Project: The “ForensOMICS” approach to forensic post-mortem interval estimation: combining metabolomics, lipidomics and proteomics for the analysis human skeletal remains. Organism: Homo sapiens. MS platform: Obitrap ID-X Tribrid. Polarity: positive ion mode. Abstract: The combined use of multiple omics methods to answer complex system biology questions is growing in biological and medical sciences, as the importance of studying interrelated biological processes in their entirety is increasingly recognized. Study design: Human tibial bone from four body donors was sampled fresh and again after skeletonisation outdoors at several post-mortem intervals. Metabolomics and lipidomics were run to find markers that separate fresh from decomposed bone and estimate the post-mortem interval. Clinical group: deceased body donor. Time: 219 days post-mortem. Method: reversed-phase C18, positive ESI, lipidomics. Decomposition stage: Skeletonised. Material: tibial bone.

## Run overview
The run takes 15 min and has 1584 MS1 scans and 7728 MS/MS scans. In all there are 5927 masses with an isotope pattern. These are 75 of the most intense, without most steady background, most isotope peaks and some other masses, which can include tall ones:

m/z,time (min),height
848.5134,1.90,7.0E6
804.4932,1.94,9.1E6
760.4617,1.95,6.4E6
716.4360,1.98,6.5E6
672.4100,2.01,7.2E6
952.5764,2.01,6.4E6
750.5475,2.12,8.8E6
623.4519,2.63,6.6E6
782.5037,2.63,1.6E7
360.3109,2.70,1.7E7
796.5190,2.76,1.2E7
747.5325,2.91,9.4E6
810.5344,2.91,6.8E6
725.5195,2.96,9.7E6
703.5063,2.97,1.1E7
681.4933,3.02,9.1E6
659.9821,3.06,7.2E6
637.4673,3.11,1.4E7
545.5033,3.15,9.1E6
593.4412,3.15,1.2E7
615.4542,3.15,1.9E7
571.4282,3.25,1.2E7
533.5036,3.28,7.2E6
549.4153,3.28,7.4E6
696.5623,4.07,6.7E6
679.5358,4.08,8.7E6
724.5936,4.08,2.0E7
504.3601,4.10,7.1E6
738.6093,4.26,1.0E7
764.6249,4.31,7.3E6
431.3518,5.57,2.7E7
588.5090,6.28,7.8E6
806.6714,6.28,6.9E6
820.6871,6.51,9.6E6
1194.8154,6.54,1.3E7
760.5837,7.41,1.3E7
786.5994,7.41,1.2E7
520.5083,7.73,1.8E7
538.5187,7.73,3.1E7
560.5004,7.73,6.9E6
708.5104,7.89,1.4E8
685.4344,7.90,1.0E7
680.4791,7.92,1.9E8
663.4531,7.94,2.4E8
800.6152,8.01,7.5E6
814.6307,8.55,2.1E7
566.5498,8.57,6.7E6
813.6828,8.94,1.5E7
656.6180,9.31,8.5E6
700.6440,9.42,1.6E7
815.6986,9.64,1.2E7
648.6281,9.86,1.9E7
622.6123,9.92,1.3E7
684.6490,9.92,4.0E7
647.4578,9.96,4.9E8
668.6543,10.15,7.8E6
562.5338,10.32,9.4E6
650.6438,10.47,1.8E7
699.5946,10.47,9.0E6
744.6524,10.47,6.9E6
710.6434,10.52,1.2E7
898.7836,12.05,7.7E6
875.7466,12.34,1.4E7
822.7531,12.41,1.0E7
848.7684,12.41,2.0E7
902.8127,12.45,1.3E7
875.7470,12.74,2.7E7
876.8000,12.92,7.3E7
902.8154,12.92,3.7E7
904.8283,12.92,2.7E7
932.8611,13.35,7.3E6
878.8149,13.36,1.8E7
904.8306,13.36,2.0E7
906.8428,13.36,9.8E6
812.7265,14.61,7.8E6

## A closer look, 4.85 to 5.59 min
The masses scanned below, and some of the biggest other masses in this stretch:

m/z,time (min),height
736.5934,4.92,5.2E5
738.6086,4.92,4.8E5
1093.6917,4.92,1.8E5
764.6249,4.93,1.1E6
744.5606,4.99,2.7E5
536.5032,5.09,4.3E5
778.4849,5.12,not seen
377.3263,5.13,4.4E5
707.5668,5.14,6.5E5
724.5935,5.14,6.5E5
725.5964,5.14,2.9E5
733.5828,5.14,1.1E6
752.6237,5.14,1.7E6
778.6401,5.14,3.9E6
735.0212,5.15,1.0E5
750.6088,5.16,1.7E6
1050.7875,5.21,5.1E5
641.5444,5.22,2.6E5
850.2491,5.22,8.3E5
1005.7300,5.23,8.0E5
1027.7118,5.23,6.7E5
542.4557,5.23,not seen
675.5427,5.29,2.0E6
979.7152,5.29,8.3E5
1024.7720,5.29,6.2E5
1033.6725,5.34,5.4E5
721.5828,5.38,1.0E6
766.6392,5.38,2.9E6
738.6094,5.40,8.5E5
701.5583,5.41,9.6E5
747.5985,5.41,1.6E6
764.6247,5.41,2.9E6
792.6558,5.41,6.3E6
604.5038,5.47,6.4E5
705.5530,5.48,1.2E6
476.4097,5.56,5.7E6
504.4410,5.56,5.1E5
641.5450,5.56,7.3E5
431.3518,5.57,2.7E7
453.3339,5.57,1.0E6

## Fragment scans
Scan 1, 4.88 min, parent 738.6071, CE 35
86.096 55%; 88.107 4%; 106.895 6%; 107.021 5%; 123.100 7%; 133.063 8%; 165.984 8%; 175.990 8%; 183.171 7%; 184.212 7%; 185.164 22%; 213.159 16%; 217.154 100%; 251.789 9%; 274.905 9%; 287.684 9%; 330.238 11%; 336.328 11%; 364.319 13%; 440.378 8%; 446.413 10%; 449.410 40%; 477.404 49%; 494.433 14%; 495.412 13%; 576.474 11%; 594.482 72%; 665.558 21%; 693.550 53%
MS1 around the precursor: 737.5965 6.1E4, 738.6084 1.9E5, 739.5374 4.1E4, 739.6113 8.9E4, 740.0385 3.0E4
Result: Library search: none. No confident formula. Mass differences fit C2H7N to 693.550. Small ions: 86.096 C5H12N+.

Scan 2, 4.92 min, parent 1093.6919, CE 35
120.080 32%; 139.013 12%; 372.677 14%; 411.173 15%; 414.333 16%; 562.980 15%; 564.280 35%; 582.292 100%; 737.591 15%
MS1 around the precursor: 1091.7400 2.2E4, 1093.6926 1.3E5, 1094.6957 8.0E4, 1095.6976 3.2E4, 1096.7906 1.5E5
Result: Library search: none. No confident formula. Small ions: 139.013 C5H3N2O3+, 120.080 C8H10N+.

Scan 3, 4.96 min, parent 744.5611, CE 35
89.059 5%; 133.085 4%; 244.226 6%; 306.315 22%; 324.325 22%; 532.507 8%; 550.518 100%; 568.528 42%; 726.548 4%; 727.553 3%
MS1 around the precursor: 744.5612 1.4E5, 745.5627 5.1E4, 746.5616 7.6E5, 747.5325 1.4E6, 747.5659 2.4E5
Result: Ion C41H78NO10+, likely [M+H]+ of C41H77NO10; structure open. Likely class: Sphingolipids.
Peak assignments: 568.528 = C35H70NO4+ | 550.518 = C35H68NO3+ | 532.507 = C35H66NO2+ | 324.325 = C21H42NO+ | 306.315 = C21H40N+ | 244.226 = C14H30NO2+
Structure candidates for C41H77NO10 [M+H]+, most likely first: 0.50 CCCCCCCCCCCCC(O)C(=O)NC(COC1OC(C(=O)O)C(O)C(O)C1O)C(O)CCCCCCCCCC1CC1CCCCCC | 0.50 something else

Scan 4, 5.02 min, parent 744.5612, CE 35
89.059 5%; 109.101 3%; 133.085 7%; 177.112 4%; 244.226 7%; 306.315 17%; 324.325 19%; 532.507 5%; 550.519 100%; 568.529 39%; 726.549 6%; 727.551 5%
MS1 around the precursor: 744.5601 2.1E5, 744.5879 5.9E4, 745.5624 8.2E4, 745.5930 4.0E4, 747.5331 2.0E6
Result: Ion C41H78NO10+, likely [M+H]+ of C41H77NO10; structure open. Likely class: Sphingolipids.
Peak assignments: 726.549 = C41H76NO9+ loss of H2O | 568.529 = C35H70NO4+ | 550.519 = C35H68NO3+ | 532.507 = C35H66NO2+ | 324.325 = C21H42NO+ | 306.315 = C21H40N+ | 244.226 = C14H30NO2+
Structure candidates for C41H77NO10 [M+H]+, most likely first: 0.50 CCCCCCCCCCCCC(O)C(=O)NC(COC1OC(C(=O)O)C(O)C(O)C1O)C(O)CCCCCCCCCC1CC1CCCCCC | 0.50 something else

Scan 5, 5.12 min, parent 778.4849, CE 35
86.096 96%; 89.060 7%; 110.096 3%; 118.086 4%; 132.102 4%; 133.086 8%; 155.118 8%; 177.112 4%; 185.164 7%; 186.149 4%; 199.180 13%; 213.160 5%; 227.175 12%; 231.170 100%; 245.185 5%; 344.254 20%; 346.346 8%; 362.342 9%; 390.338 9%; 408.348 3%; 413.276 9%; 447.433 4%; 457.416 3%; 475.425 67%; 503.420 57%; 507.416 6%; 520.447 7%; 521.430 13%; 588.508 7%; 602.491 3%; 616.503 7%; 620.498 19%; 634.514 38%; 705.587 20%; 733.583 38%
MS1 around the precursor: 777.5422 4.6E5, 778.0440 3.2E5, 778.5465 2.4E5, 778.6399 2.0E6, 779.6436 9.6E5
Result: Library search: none. No confident formula. Small ions: 155.118 C8H15N2O+, 89.060 C4H9O2+, 86.096 C5H12N+.

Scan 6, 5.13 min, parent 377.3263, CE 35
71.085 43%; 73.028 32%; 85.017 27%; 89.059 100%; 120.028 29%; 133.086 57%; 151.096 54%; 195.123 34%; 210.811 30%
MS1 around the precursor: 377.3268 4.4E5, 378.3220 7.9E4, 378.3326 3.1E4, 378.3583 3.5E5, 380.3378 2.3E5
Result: Ion C21H45O5+, likely [M+H]+ of C21H44O5; structure open. Likely class: Organooxygen compounds.
Peak assignments: 195.123 = C8H19O5+ | 151.096 = C6H15O4+ | 73.028 = C3H5O2+ | 71.085 = C5H11+

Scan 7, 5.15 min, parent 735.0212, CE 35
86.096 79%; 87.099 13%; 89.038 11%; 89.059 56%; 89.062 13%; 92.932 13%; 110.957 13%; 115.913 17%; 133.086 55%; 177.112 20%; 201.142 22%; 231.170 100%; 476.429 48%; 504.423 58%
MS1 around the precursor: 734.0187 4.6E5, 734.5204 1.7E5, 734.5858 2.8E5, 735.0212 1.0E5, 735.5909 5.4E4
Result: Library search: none. No confident formula. Small ions: 89.059 C4H9O2+, 89.038 C7H5+, 86.096 C5H12N+. The spectrum may be mixed.

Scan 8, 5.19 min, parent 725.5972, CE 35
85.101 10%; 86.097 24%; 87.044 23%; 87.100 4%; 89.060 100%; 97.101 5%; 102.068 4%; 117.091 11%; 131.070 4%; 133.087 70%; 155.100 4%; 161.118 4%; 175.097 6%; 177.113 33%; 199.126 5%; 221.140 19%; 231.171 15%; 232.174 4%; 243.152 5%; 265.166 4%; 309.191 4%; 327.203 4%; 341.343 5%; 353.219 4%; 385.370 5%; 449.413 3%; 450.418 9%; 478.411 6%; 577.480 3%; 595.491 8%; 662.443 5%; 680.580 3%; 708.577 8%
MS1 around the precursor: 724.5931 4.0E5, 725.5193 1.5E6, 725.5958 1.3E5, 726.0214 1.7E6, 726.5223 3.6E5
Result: Ion C40H78N5O6+, likely [M+NH4]+ of C40H74N4O6; structure open. What was isolated is the M+1 isotope of that ion. The spectrum may be mixed.

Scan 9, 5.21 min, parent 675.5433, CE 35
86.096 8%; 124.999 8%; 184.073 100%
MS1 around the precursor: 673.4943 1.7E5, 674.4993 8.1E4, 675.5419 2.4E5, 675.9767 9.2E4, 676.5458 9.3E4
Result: Lipid: SM 32:1;O2 (C37H75N2O6P, [M+H]+).
Peak assignments: 184.073 = C5H15NO4P+ | 124.999 = C2H6O4P+ | 86.096 = C5H12N+

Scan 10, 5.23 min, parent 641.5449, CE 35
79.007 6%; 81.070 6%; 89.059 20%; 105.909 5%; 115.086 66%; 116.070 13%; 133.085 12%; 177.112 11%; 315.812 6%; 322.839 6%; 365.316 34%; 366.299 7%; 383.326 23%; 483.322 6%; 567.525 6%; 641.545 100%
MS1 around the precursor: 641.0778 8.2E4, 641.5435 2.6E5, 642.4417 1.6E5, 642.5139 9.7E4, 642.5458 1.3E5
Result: Ion C37H73N2O6+, likely [M+H]+ of C37H72N2O6; structure open. Likely class: Carboxylic acids and derivatives.
Peak assignments: 641.545 = precursor | 383.326 = C22H43N2O3+ | 366.299 = C22H40NO3+ | 365.316 = C22H41N2O2+ | 116.070 = C5H10NO2+ | 115.086 = C5H11N2O+ | 81.070 = C6H9+
Structure candidates for C37H72N2O6 [M+H]+, most likely first: 0.09 CC(C)CCCCCCCCCCCC(O)CC(=O)NC(CCCN)C(=O)OC(CCCCCCCCCC(C)C)CC(=O)O (in silico) | 0.09 CC(C)CCCCCCCCCCCC(CC(=O)NC(CCCN)C(=O)O)OC(=O)CC(O)CCCCCCCCCC(C)C (in silico) | 0.82 something else

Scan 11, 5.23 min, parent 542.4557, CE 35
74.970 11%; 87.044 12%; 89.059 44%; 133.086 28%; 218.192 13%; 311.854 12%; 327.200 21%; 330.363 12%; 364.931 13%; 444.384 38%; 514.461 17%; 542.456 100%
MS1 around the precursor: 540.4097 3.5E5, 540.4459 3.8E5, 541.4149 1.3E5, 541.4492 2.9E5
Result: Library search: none. No confident formula. Mass differences fit CO to 514.461. Small ions: 89.059 C4H9O2+, 87.044 C4H7O2+.

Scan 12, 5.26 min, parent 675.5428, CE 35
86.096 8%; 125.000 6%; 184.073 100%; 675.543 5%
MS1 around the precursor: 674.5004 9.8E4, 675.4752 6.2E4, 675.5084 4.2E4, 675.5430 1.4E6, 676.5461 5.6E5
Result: Ion C37H76N2O6P+, likely [M+H]+ of C37H75N2O6P; structure open.
Peak assignments: 675.543 = precursor | 184.073 = C5H15NO4P+ | 125.000 = C2H6O4P+ | 86.096 = C5H12N+

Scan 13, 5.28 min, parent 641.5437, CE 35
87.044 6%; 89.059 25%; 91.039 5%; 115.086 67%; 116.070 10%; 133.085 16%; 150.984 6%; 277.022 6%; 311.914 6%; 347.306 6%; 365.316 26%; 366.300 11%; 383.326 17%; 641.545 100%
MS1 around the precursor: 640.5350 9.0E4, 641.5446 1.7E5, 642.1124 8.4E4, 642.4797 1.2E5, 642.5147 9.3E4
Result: Ion C37H73N2O6+, likely [M+H]+ of C37H72N2O6; structure open.
Peak assignments: 641.545 = precursor | 383.326 = C22H43N2O3+ | 366.300 = C22H40NO3+ | 365.316 = C22H41N2O2+ | 347.306 = C22H39N2O+ | 116.070 = C5H10NO2+ | 115.086 = C5H11N2O+ | 91.039 = C3H7O3+ | 87.044 = C4H7O2+
Structure candidates for C37H72N2O6 [M+H]+, most likely first: 0.09 CC(C)CCCCCCCCCCCC(O)CC(=O)NC(CCCN)C(=O)OC(CCCCCCCCCC(C)C)CC(=O)O (in silico) | 0.09 CC(C)CCCCCCCCCCCC(CC(=O)NC(CCCN)C(=O)O)OC(=O)CC(O)CCCCCCCCCC(C)C (in silico) | 0.82 something else

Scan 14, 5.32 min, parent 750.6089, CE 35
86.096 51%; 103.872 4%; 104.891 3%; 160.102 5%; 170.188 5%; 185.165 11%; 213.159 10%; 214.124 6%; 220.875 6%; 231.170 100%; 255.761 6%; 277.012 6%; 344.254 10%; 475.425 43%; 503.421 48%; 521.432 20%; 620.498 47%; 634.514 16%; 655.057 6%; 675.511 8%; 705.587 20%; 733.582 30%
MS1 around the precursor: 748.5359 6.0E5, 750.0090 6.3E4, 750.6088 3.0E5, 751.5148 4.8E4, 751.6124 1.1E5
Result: Ion C45H81N3NaO4+; neutral C45H81N3O4, RDBE 7; structure open.
Peak assignments: 733.582 = C45H78N2NaO4+ loss of NH3 | 705.587 = C44H78N2NaO3+ loss of CH3NO | 634.514 = C40H69NNaO3+ | 620.498 = C39H67NNaO3+ | 231.170 = C11H23N2O3+ | 213.159 = C11H21N2O2+ | 185.165 = C10H21N2O+ | 86.096 = C5H12N+

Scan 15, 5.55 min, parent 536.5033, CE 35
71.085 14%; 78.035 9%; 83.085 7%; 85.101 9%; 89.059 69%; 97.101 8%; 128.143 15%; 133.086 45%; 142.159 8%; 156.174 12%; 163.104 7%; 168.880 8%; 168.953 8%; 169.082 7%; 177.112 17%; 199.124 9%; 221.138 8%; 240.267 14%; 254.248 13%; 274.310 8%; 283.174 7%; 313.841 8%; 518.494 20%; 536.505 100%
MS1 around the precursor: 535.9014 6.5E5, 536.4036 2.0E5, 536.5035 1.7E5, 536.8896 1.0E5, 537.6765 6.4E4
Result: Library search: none. No confident formula. Small ions: 156.174 C10H22N+, 142.159 C9H20N+, 128.143 C8H18N+, 97.101 C7H13+, 89.059 C4H9O2+, 85.101 C6H13+, 83.085 C6H11+, 71.085 C5H11+. The spectrum may be mixed.

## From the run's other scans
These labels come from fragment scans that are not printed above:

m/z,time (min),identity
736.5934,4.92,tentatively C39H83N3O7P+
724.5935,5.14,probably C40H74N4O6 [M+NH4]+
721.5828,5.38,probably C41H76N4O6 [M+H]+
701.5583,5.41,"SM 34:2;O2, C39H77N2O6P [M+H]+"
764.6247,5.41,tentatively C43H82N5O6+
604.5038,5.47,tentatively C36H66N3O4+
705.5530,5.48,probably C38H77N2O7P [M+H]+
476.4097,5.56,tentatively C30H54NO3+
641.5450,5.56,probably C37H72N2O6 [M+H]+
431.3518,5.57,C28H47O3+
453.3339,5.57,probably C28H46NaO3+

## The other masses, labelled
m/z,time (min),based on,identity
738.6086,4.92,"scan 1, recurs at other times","unknown (perhaps background, or a peak's tail)"
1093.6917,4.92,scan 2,unknown
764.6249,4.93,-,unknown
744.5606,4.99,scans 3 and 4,probably C41H77NO10 [M+H]+
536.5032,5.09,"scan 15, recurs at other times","unknown (perhaps background, or a peak's tail)"
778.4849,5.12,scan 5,unknown
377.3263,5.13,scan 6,probably C21H44O5 [M+H]+
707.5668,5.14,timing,probably [M+H]+ of the molecule that gives 724.5935 (C40H74N4O6)
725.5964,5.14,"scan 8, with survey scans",probably an isotope peak of 724.5935
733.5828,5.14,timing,probably an in-source fragment of the molecule that gives 750.6088 (C45H81N3NaO4+)
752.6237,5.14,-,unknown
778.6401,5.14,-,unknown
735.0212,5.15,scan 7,unknown
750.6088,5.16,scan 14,C45H81N3NaO4+
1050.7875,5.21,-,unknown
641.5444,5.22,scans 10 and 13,probably C37H72N2O6 [M+H]+
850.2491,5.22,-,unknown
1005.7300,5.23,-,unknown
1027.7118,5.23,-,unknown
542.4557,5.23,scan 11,unknown
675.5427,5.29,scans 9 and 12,"SM 32:1;O2, C37H75N2O6P [M+H]+"
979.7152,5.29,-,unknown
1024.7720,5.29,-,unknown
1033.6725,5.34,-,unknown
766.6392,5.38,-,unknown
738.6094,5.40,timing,probably [M+NH4]+ of the molecule that gives 721.5828 (C41H76N4O6)
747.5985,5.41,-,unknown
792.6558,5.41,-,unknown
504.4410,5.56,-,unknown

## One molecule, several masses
- At 5.14 min, 2 masses probably come from one molecule, C40H74N4O6: 724.5935 [M+NH4]+ and 707.5668 [M+H]+.
- At 5.38 min, 2 masses probably come from one molecule, C41H76N4O6: 721.5828 [M+H]+ and 738.6094 [M+NH4]+.